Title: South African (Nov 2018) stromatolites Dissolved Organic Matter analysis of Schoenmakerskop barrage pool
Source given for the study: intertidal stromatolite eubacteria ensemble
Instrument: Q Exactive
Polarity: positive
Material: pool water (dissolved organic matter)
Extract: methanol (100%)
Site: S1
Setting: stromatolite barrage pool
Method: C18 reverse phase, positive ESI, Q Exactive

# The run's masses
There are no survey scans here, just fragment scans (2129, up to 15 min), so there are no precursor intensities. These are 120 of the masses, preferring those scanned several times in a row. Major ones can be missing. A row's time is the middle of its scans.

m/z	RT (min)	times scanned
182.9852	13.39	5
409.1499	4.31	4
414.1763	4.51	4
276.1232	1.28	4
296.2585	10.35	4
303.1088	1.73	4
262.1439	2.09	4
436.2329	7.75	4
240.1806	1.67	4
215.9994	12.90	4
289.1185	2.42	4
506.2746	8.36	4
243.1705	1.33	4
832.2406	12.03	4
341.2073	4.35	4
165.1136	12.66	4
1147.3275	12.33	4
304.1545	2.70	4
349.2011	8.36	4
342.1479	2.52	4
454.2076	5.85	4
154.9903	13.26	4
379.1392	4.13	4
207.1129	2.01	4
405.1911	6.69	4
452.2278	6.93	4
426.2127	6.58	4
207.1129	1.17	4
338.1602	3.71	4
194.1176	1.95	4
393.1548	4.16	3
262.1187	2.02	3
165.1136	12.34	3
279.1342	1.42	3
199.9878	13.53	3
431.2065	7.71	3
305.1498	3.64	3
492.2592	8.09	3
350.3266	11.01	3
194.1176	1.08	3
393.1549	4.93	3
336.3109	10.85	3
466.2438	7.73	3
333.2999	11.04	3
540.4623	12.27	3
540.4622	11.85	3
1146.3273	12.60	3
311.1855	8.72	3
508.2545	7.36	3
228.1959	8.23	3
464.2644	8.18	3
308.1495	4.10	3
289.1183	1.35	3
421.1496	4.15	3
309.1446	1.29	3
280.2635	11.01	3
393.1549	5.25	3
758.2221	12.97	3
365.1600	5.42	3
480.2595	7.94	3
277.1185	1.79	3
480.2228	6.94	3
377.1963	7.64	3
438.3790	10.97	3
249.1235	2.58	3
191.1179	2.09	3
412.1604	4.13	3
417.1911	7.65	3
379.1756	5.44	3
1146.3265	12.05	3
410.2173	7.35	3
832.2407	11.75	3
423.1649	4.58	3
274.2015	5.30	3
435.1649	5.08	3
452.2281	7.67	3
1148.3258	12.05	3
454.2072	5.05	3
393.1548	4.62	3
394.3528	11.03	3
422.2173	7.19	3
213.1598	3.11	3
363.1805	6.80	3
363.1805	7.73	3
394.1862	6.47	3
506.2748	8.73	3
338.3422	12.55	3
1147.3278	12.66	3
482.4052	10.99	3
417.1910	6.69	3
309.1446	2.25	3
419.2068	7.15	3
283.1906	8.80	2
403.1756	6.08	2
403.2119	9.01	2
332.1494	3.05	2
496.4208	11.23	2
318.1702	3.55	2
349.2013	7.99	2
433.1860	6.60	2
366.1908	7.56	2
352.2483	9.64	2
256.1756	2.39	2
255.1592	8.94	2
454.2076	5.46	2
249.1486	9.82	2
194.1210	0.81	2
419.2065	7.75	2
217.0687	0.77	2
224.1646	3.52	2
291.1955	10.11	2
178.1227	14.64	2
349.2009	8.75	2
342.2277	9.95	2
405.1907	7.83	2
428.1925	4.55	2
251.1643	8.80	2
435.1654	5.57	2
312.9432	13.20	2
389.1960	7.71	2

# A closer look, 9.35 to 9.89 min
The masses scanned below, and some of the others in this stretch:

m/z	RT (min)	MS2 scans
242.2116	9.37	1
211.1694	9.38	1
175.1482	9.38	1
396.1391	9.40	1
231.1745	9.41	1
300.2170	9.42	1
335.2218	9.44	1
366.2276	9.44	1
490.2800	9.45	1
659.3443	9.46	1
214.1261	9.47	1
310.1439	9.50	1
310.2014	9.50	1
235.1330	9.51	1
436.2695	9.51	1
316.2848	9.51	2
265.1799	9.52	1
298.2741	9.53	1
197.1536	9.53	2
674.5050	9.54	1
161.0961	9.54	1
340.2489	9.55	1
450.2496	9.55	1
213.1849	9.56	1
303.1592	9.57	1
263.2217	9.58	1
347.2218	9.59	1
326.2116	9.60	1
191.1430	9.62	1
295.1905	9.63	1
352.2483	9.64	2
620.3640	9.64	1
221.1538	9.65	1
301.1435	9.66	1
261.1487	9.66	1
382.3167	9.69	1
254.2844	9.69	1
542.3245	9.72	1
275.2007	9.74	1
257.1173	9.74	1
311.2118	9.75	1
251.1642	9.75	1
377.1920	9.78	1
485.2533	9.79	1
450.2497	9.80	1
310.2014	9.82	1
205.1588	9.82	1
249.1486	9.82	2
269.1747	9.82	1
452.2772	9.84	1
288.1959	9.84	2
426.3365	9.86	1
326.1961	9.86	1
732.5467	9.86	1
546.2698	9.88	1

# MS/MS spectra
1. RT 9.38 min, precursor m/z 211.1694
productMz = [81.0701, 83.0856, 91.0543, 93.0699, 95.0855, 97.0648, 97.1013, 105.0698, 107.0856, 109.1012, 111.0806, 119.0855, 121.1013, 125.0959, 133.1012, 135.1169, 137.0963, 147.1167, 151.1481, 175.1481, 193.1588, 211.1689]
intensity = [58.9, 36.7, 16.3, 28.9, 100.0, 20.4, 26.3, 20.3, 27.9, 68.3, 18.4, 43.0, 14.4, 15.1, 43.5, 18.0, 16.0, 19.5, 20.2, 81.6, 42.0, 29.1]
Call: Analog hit: 3-hydroxylauric acid | CCCCCCCCCC(O)CC(=O)O | [M+H-H2O]+ | delta +12.0000 | +C. Ion formula C13H23O2+. The formula is firmer than the structure.
Assigned peaks: m/z 81.0701 C6H9+; m/z 83.0856 C6H11+; m/z 91.0543 C7H7+; m/z 93.0699 C7H9+; m/z 95.0855 C7H11+; m/z 97.0648 C6H9O+; m/z 97.1013 C7H13+; m/z 105.0698 C8H9+; m/z 107.0856 C8H11+; m/z 109.1012 C8H13+; m/z 111.0806 C7H11O+; m/z 121.1013 C9H13+ (loss of C4H10O2); m/z 125.0959 C8H13O+ (loss of C5H10O); m/z 133.1012 C10H13+; m/z 135.1169 C10H15+ (loss of C3H8O2); m/z 137.0963 C9H13O+ (loss of C4H10O); m/z 147.1167 C11H15+; m/z 151.1481 C11H19+ (loss of C2H4O2); m/z 175.1481 C13H19+ (loss of 2 H2O); m/z 193.1588 C13H21O+ (loss of H2O); m/z 211.1689 C13H23O2+ (precursor)

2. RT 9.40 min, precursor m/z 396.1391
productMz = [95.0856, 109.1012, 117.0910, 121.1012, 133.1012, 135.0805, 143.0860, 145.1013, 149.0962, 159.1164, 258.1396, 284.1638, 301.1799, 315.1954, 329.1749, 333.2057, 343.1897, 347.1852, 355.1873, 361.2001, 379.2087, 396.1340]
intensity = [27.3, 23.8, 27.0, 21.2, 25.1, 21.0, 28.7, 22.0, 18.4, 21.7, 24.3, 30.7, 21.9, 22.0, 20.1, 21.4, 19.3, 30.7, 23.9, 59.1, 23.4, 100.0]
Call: Small ions: 159.1164 C12H15+, 149.0962 C10H13O+, 145.1013 C11H13+, 143.0860 C11H11+, 135.0805 C9H11O+, 133.1012 C10H13+, 121.1012 C9H13+, 117.0910 C6H13O2+, 109.1012 C8H13+, 95.0856 C7H11+.

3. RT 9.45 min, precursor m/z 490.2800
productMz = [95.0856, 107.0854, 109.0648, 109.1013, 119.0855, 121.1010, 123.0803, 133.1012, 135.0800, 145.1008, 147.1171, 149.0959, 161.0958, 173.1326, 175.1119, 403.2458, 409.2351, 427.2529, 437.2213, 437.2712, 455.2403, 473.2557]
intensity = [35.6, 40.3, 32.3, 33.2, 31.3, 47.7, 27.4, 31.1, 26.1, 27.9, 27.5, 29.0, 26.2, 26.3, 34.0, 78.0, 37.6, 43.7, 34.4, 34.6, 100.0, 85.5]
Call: Ion C27H40NO7+, likely [M+NH4]+ of C27H36O7; structure open.
Assigned peaks: m/z 95.0856 C7H11+; m/z 107.0854 C8H11+; m/z 109.0648 C7H9O+; m/z 109.1013 C8H13+; m/z 119.0855 C9H11+; m/z 121.1010 C9H13+; m/z 123.0803 C8H11O+; m/z 133.1012 C10H13+; m/z 135.0800 C9H11O+; m/z 145.1008 C11H13+; m/z 147.1171 C11H15+; m/z 149.0959 C10H13O+; m/z 161.0958 C11H13O+; m/z 173.1326 C13H17+; m/z 175.1119 C12H15O+

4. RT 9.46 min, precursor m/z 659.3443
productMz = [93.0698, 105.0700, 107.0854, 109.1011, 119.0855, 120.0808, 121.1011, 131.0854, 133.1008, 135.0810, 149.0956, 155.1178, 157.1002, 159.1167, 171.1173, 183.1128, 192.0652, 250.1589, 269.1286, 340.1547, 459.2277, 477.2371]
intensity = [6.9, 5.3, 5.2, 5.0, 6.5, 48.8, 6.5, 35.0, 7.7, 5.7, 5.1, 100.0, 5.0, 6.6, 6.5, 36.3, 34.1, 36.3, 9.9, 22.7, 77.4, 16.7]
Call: Small ions: 171.1173 C13H15+, 159.1167 C12H15+, 155.1178 C8H15N2O+, 149.0956 C10H13O+, 133.1008 C10H13+, 131.0854 C10H11+, 121.1011 C9H13+, 120.0808 C8H10N+, 119.0855 C9H11+, 107.0854 C8H11+, 105.0700 C8H9+, 93.0698 C7H9+. Often a marker: 120.0808 (phenylalanine immonium); isomers are possible. Tentative formulas, best first: C37H47N4O7+, score 0.14.

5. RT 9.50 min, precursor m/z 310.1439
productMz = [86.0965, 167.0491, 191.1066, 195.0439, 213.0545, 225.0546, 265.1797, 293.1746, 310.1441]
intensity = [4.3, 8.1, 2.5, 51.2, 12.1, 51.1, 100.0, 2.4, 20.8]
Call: Tentative composition C19H20NO3+.
Assigned peaks: m/z 86.0965 C5H12N+; m/z 167.0491 C12H7O+; m/z 195.0439 C13H7O2+; m/z 213.0545 C13H9O3+ (loss of C6H11N); m/z 225.0546 C14H9O3+ (loss of C5H11N); m/z 310.1441 C19H20NO3+ (precursor)

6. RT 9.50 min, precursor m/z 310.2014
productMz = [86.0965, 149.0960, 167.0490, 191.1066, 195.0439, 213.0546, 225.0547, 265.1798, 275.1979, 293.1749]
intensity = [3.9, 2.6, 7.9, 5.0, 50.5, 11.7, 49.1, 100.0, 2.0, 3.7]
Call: Tentative composition C17H28NO4+.

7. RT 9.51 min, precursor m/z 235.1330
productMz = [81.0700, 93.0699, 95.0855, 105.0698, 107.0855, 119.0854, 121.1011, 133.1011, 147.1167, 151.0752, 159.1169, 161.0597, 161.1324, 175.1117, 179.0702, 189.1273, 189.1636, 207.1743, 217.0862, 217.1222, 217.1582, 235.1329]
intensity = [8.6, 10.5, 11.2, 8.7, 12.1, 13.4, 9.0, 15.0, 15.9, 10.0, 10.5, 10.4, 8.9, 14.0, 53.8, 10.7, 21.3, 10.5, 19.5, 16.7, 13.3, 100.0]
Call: Ion C14H19O3+, likely [M+H]+ of C14H18O3; structure open.
Assigned peaks: m/z 81.0700 C6H9+; m/z 93.0699 C7H9+; m/z 95.0855 C7H11+; m/z 105.0698 C8H9+; m/z 107.0855 C8H11+; m/z 119.0854 C9H11+; m/z 121.1011 C9H13+; m/z 133.1011 C10H13+; m/z 147.1167 C11H15+ (loss of C3H4O3); m/z 151.0752 C9H11O2+ (loss of C5H8O); m/z 159.1169 C12H15+ (loss of C2H4O3); m/z 161.0597 C10H9O2+ (loss of C4H10O); m/z 161.1324 C12H17+ (loss of C2H2O3); m/z 175.1117 C12H15O+ (loss of C2H4O2); m/z 179.0702 C10H11O3+ (loss of C4H8); m/z 189.1273 C13H17O+ (loss of CH2O2); m/z 217.1222 C14H17O2+ (loss of H2O); m/z 235.1329 C14H19O3+ (precursor)

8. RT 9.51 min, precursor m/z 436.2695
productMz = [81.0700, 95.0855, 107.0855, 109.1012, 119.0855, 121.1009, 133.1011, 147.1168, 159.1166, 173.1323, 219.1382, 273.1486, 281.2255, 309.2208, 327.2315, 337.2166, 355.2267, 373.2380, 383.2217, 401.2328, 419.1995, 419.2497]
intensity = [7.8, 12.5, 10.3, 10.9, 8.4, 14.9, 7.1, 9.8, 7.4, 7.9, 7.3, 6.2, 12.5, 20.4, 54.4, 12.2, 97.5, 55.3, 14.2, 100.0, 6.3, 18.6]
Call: [M+NH4]+ of C24H34O6; a weak lead is CC(C)C1=CC23CCC4C(C)(C(=O)O)CCCC4(C)C2CC1C(C(=O)O)C3C(=O)O or something close to it.
Assigned peaks: m/z 81.0700 C6H9+; m/z 95.0855 C7H11+; m/z 107.0855 C8H11+; m/z 109.1012 C8H13+; m/z 119.0855 C9H11+; m/z 121.1009 C9H13+; m/z 133.1011 C10H13+; m/z 147.1168 C11H15+; m/z 159.1166 C12H15+; m/z 173.1323 C13H17+; m/z 219.1382 C14H19O2+; m/z 273.1486 C17H21O3+; m/z 281.2255 C21H29+; m/z 309.2208 C22H29O+; m/z 327.2315 C22H31O2+; m/z 337.2166 C23H29O2+; m/z 355.2267 C23H31O3+; m/z 373.2380 C23H33O4+ (loss of CH5NO2); m/z 383.2217 C24H31O4+ (loss of 2 H2O + NH3); m/z 401.2328 C24H33O5+ (loss of H2O + NH3)
Structure candidates for C24H34O6 [M+NH4]+, most likely first: CC(C)C1=CC23CCC4C(C)(C(=O)O)CCCC4(C)C2CC1C(C(=O)O)C3C(=O)O (0.36); CC(C)C1=CC23CCC4C(C)(C(=O)O)CCCC4(C)C2CC1C(OC=O)C3C(=O)O (0.06); CC(C)C12C=C3C(CC4C(C)(C(=O)O)CCCC4(C)C3CC1)C(C(=O)O)C2C(=O)O (0.04); something else (0.54)

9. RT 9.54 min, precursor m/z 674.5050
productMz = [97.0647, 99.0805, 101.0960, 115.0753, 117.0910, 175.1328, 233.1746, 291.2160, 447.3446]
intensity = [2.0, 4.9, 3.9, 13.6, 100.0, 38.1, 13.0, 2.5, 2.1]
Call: [M+NH4]+ of C33H68O12, probably PPG (11), CC(O)COC(C)COC(C)COC(C)COC(C)COC(C)COC(C)COC(C)COC(C)COC(C)COC(C)CO.
Assigned peaks: m/z 99.0805 C6H11O+; m/z 115.0753 C6H11O2+; m/z 117.0910 C6H13O2+; m/z 175.1328 C9H19O3+; m/z 233.1746 C12H25O4+
Structure candidates for C33H68O12 [M+NH4]+, most likely first: PPG (11), CC(O)COC(C)COC(C)COC(C)COC(C)COC(C)COC(C)COC(C)COC(C)COC(C)COC(C)CO (0.71); something else (0.29)

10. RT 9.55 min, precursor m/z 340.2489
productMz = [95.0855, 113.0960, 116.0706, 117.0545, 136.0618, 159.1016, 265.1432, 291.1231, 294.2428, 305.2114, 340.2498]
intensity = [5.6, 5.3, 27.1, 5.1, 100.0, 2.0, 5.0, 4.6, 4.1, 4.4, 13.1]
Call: Tentative composition C19H34NO4+. This scan alone may not settle the call.

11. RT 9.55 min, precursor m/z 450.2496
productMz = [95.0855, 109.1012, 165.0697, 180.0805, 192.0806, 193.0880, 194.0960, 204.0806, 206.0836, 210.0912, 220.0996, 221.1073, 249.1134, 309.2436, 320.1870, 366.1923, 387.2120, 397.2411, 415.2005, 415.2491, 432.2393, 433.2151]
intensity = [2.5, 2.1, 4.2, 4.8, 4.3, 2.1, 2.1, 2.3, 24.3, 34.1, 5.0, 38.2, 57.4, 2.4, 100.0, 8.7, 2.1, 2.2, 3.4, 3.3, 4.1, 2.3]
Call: Ion C25H32N5O3+, likely [M+H]+ of C25H31N5O3; structure open.
Assigned peaks: m/z 165.0697 C13H9+; m/z 180.0805 C13H10N+; m/z 192.0806 C14H10N+; m/z 206.0836 C14H10N2+•; m/z 210.0912 C14H12NO+; m/z 221.1073 C15H13N2+; m/z 249.1134 C15H13N4+; m/z 320.1870 C19H22N5+; m/z 366.1923 C20H24N5O2+ (loss of C5H8O); m/z 432.2393 C25H30N5O2+ (loss of H2O)

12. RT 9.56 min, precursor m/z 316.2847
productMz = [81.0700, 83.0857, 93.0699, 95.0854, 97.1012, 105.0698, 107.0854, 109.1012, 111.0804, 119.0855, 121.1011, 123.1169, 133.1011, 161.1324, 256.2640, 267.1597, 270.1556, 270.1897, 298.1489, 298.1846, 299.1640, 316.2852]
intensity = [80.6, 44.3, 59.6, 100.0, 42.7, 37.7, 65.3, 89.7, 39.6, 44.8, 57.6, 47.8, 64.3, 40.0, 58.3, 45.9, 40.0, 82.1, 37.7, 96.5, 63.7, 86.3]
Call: Tentative composition C18H38NO3+.
Assigned peaks: m/z 81.0700 C6H9+; m/z 83.0857 C6H11+; m/z 93.0699 C7H9+; m/z 95.0854 C7H11+; m/z 97.1012 C7H13+; m/z 105.0698 C8H9+; m/z 107.0854 C8H11+; m/z 109.1012 C8H13+; m/z 111.0804 C7H11O+; m/z 119.0855 C9H11+; m/z 121.1011 C9H13+; m/z 123.1169 C9H15+; m/z 133.1011 C10H13+; m/z 161.1324 C12H17+; m/z 256.2640 C16H34NO+ (loss of C2H4O2); m/z 316.2852 C18H38NO3+ (precursor)

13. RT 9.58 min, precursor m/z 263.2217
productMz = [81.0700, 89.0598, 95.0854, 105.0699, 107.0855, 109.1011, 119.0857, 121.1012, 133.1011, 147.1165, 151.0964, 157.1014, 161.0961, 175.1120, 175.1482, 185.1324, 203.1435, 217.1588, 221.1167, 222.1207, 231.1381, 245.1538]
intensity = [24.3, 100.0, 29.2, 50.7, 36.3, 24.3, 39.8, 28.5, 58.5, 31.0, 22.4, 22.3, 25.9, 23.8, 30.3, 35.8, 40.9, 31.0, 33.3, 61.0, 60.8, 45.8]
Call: Tentative composition C14H31O4+. This scan alone may not settle the call.

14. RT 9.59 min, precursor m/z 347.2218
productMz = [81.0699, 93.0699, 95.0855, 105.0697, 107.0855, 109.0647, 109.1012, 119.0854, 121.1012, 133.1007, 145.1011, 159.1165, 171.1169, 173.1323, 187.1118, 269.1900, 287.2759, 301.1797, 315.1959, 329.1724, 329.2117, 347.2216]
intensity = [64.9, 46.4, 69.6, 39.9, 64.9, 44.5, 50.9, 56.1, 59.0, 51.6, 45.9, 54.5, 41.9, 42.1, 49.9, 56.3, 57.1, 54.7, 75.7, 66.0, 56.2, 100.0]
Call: Ion C21H31O4+, likely [M+H]+ of C21H30O4; structure open.
Assigned peaks: m/z 81.0699 C6H9+; m/z 93.0699 C7H9+; m/z 95.0855 C7H11+; m/z 105.0697 C8H9+; m/z 107.0855 C8H11+; m/z 109.0647 C7H9O+; m/z 109.1012 C8H13+; m/z 119.0854 C9H11+; m/z 121.1012 C9H13+; m/z 133.1007 C10H13+; m/z 145.1011 C11H13+; m/z 159.1165 C12H15+; m/z 171.1169 C13H15+; m/z 173.1323 C13H17+; m/z 187.1118 C13H15O+; m/z 269.1900 C19H25O+ (loss of C2H6O3); m/z 301.1797 C19H25O3+ (loss of C2H6O); m/z 315.1959 C20H27O3+ (loss of CH4O); m/z 329.2117 C21H29O3+ (loss of H2O); m/z 347.2216 C21H31O4+ (precursor)

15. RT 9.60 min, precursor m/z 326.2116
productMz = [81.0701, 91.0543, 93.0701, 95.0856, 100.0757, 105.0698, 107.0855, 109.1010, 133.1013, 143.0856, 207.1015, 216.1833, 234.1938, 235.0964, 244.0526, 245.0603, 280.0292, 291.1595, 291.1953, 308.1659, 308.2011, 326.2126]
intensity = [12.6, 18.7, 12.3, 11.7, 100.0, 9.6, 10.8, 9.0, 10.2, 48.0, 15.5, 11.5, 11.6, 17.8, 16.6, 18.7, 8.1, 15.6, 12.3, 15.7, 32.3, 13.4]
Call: Ion C21H28NO2+, likely [M+H]+ of C21H27NO2; structure open.
Assigned peaks: m/z 81.0701 C6H9+; m/z 91.0543 C7H7+; m/z 93.0701 C7H9+; m/z 95.0856 C7H11+; m/z 100.0757 C5H10NO+; m/z 105.0698 C8H9+; m/z 107.0855 C8H11+; m/z 109.1010 C8H13+; m/z 133.1013 C10H13+; m/z 143.0856 C11H11+; m/z 308.2011 C21H26NO+ (loss of H2O); m/z 326.2126 C21H28NO2+ (precursor)

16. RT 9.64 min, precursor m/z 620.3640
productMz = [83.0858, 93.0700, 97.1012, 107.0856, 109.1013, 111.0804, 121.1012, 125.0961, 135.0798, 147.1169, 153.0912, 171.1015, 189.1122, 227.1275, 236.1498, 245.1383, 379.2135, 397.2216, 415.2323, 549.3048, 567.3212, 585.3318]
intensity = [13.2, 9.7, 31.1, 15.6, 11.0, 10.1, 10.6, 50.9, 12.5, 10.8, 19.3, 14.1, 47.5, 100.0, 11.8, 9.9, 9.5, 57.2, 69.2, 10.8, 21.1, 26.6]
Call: Tentative composition C30H54NO12+.
Assigned peaks: m/z 83.0858 C6H11+; m/z 93.0700 C7H9+; m/z 97.1012 C7H13+; m/z 107.0856 C8H11+; m/z 109.1013 C8H13+; m/z 111.0804 C7H11O+; m/z 121.1012 C9H13+; m/z 125.0961 C8H13O+; m/z 135.0798 C9H11O+; m/z 147.1169 C11H15+; m/z 153.0912 C9H13O2+; m/z 171.1015 C9H15O3+; m/z 189.1122 C9H17O4+; m/z 227.1275 C12H19O4+; m/z 236.1498 C10H22NO5+; m/z 245.1383 C12H21O5+; m/z 397.2216 C21H33O7+; m/z 415.2323 C21H35O8+; m/z 549.3048 C30H45O9+

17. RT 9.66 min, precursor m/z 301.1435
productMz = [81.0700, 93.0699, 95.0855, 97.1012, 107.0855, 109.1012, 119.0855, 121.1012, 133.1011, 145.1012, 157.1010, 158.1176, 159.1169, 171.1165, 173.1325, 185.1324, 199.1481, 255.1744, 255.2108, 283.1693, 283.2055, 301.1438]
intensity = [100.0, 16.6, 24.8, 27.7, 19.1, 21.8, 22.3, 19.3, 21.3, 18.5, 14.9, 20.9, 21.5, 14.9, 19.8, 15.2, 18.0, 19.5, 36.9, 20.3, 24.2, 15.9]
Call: Tentative composition C18H21O4+.
Assigned peaks: m/z 81.0700 C6H9+; m/z 93.0699 C7H9+; m/z 95.0855 C7H11+; m/z 97.1012 C7H13+; m/z 107.0855 C8H11+; m/z 109.1012 C8H13+; m/z 119.0855 C9H11+; m/z 121.1012 C9H13+; m/z 133.1011 C10H13+; m/z 145.1012 C11H13+; m/z 157.1010 C12H13+; m/z 159.1169 C12H15+; m/z 171.1165 C13H15+; m/z 173.1325 C13H17+; m/z 185.1324 C14H17+; m/z 199.1481 C15H19+; m/z 301.1438 C18H21O4+ (precursor)

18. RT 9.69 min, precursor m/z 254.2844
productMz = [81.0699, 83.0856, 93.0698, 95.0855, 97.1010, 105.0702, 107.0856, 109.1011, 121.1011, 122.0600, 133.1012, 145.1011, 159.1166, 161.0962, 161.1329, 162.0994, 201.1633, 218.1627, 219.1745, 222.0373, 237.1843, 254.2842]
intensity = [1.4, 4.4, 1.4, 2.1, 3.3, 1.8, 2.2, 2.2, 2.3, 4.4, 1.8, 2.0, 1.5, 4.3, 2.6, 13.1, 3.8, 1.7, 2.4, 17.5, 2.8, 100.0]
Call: Small ions: 97.1010 C7H13+, 83.0856 C6H11+.

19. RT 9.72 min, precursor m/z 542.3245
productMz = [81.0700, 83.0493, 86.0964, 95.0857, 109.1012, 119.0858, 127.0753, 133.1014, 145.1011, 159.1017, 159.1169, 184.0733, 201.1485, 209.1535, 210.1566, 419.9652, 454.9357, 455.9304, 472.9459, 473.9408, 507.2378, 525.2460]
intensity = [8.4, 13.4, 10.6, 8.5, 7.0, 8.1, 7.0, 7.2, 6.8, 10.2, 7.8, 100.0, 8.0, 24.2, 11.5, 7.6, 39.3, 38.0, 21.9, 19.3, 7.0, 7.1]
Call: Tentatively the lipid LPC 20:5 (C28H48NO7P, [M+H]+).
Assigned peaks: m/z 81.0700 C6H9+; m/z 83.0493 C5H7O+; m/z 86.0964 C5H12N+; m/z 95.0857 C7H11+; m/z 109.1012 C8H13+; m/z 119.0858 C9H11+; m/z 127.0753 C7H11O2+; m/z 133.1014 C10H13+; m/z 145.1011 C11H13+; m/z 159.1017 C8H15O3+; m/z 159.1169 C12H15+; m/z 184.0733 C5H15NO4P+; m/z 201.1485 C11H21O3+; m/z 209.1535 C13H21O2+

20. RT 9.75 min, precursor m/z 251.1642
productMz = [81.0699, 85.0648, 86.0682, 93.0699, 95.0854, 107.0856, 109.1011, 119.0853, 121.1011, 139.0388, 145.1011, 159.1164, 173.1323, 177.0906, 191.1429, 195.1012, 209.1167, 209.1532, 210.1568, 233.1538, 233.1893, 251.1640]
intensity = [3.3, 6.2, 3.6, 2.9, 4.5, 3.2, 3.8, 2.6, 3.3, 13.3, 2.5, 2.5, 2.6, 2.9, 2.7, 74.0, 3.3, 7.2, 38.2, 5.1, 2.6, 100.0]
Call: Ion C15H23O3+, likely [M+H]+ of C15H22O3; structure open.
Assigned peaks: m/z 81.0699 C6H9+; m/z 85.0648 C5H9O+; m/z 95.0854 C7H11+; m/z 107.0856 C8H11+; m/z 109.1011 C8H13+; m/z 121.1011 C9H13+; m/z 139.0388 C7H7O3+; m/z 195.1012 C11H15O3+ (loss of C4H8); m/z 209.1167 C12H17O3+ (loss of C3H6); m/z 209.1532 C13H21O2+ (loss of C2H2O); m/z 233.1538 C15H21O2+ (loss of H2O); m/z 251.1640 C15H23O3+ (precursor)

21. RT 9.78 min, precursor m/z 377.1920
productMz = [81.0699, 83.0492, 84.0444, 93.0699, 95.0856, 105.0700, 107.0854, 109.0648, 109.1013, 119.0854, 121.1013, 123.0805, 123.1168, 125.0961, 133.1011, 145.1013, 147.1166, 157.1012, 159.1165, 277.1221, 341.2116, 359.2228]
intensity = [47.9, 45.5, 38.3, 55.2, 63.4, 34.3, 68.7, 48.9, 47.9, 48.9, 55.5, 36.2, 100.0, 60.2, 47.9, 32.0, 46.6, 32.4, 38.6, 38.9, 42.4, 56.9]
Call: Small ions: 159.1165 C12H15+, 157.1012 C12H13+, 147.1166 C11H15+, 145.1013 C11H13+, 133.1011 C10H13+, 125.0961 C8H13O+, 123.1168 C9H15+, 123.0805 C8H11O+, 121.1013 C9H13+, 119.0854 C9H11+, 109.1013 C8H13+, 109.0648 C7H9O+, 107.0854 C8H11+, 105.0700 C8H9+, 95.0856 C7H11+, 93.0699 C7H9+, 84.0444 C4H6NO+, 83.0492 C5H7O+, 81.0699 C6H9+. Often a marker: 84.0444 (glutamate or glutamine fragment); isomers are possible. Tentative formulas, best first: C16H29N2O8+, score 0.48.

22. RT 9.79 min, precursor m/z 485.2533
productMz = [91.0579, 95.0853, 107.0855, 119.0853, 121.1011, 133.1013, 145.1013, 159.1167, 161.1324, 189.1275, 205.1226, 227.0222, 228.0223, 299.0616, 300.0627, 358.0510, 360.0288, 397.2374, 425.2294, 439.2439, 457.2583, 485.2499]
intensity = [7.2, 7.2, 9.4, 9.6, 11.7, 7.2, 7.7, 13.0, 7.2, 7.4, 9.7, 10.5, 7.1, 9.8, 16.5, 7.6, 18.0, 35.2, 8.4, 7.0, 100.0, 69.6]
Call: Losses from the precursor: CO to 457.2583. Tentative formulas, best first: C28H37O7+, score 0.82; C20H41N2O9S+, score 0.12. Under C28H37O7+: assigned product ions: 457.2583 C27H37O6+, 397.2374 C25H33O4+, 205.1226 C13H17O2+, 189.1275 C13H17O+, 161.1324 C12H17+, 159.1167 C12H15+, 145.1013 C11H13+, 133.1013 C10H13+, 121.1011 C9H13+, 119.0853 C9H11+, 107.0855 C8H11+, 95.0853 C7H11+.

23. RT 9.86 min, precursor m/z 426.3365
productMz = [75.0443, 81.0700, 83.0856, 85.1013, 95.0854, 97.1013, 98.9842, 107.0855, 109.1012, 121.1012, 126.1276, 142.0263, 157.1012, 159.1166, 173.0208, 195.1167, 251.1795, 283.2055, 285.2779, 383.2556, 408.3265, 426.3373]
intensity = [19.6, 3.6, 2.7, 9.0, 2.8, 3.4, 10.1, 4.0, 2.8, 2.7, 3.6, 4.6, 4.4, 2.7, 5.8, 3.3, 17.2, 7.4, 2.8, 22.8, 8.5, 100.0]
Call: Losses from the precursor: H2O to 408.3265. Small ions: 159.1166 C12H15+, 157.1012 C12H13+, 126.1276 C8H16N+, 121.1012 C9H13+, 109.1012 C8H13+, 107.0855 C8H11+, 97.1013 C7H13+, 95.0854 C7H11+, 85.1013 C6H13+, 83.0856 C6H11+, 81.0700 C6H9+, 75.0443 C3H7O2+.

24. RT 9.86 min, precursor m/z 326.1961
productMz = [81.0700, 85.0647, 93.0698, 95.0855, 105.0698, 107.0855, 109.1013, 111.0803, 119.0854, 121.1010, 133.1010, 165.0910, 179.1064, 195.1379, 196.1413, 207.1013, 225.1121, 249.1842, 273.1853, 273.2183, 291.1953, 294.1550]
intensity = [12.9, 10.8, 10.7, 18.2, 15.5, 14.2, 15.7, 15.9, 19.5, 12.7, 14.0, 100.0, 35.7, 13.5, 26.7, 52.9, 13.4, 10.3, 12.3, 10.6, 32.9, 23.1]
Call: Tentative composition C17H28NO5+.
Assigned peaks: m/z 81.0700 C6H9+; m/z 85.0647 C5H9O+; m/z 93.0698 C7H9+; m/z 95.0855 C7H11+; m/z 105.0698 C8H9+; m/z 107.0855 C8H11+; m/z 109.1013 C8H13+; m/z 111.0803 C7H11O+; m/z 119.0854 C9H11+; m/z 121.1010 C9H13+; m/z 133.1010 C10H13+; m/z 165.0910 C10H13O2+; m/z 179.1064 C11H15O2+; m/z 195.1379 C12H19O2+; m/z 207.1013 C12H15O3+; m/z 225.1121 C12H17O4+; m/z 249.1842 C16H25O2+ (loss of CH3NO3)

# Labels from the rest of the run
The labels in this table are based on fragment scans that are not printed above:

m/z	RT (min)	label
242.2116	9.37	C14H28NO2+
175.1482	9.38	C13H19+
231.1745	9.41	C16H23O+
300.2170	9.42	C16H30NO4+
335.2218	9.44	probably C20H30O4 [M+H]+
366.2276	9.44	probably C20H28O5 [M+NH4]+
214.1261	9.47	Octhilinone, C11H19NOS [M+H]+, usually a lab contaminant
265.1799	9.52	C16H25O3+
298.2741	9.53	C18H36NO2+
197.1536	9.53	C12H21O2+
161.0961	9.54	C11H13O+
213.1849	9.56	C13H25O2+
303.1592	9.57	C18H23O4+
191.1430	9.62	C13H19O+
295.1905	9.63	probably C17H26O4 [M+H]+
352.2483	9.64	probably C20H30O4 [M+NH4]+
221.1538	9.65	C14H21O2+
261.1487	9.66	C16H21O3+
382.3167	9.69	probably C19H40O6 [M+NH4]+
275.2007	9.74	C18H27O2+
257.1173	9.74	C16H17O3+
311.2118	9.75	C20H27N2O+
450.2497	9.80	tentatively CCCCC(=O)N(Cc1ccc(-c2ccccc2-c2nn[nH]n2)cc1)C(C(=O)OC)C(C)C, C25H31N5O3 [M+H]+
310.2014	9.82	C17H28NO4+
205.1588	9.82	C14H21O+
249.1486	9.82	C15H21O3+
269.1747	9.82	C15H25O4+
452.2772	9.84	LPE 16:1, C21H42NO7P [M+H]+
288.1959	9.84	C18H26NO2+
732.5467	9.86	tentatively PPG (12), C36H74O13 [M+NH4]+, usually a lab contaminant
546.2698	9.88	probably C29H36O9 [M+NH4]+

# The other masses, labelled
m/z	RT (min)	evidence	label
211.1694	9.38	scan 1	C13H23O2+
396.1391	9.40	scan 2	unassigned
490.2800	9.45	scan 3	probably C27H36O7 [M+NH4]+
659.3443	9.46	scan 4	unassigned
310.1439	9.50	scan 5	tentatively C19H20NO3+
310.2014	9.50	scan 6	tentatively C17H28NO4+
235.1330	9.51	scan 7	probably C14H18O3 [M+H]+
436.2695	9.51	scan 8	tentatively CC(C)C1=CC23CCC4C(C)(C(=O)O)CCCC4(C)C2CC1C(C(=O)O)C3C(=O)O or an isomer, C24H34O6 [M+NH4]+
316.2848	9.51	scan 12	tentatively C18H38NO3+
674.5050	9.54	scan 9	likely PPG (11), C33H68O12 [M+NH4]+, usually a lab contaminant
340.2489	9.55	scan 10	tentatively C19H34NO4+
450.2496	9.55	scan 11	probably C25H31N5O3 [M+H]+
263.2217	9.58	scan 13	tentatively C14H31O4+
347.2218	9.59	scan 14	probably C21H30O4 [M+H]+
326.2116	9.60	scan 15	probably C21H27NO2 [M+H]+
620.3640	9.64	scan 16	tentatively C30H54NO12+
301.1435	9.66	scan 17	tentatively C18H21O4+
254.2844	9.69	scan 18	unassigned
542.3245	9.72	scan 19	tentatively LPC 20:5, C28H48NO7P [M+H]+
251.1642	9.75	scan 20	probably C15H22O3 [M+H]+
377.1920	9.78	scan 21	unassigned
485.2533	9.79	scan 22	unassigned
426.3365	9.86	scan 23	unassigned
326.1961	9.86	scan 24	tentatively C17H28NO5+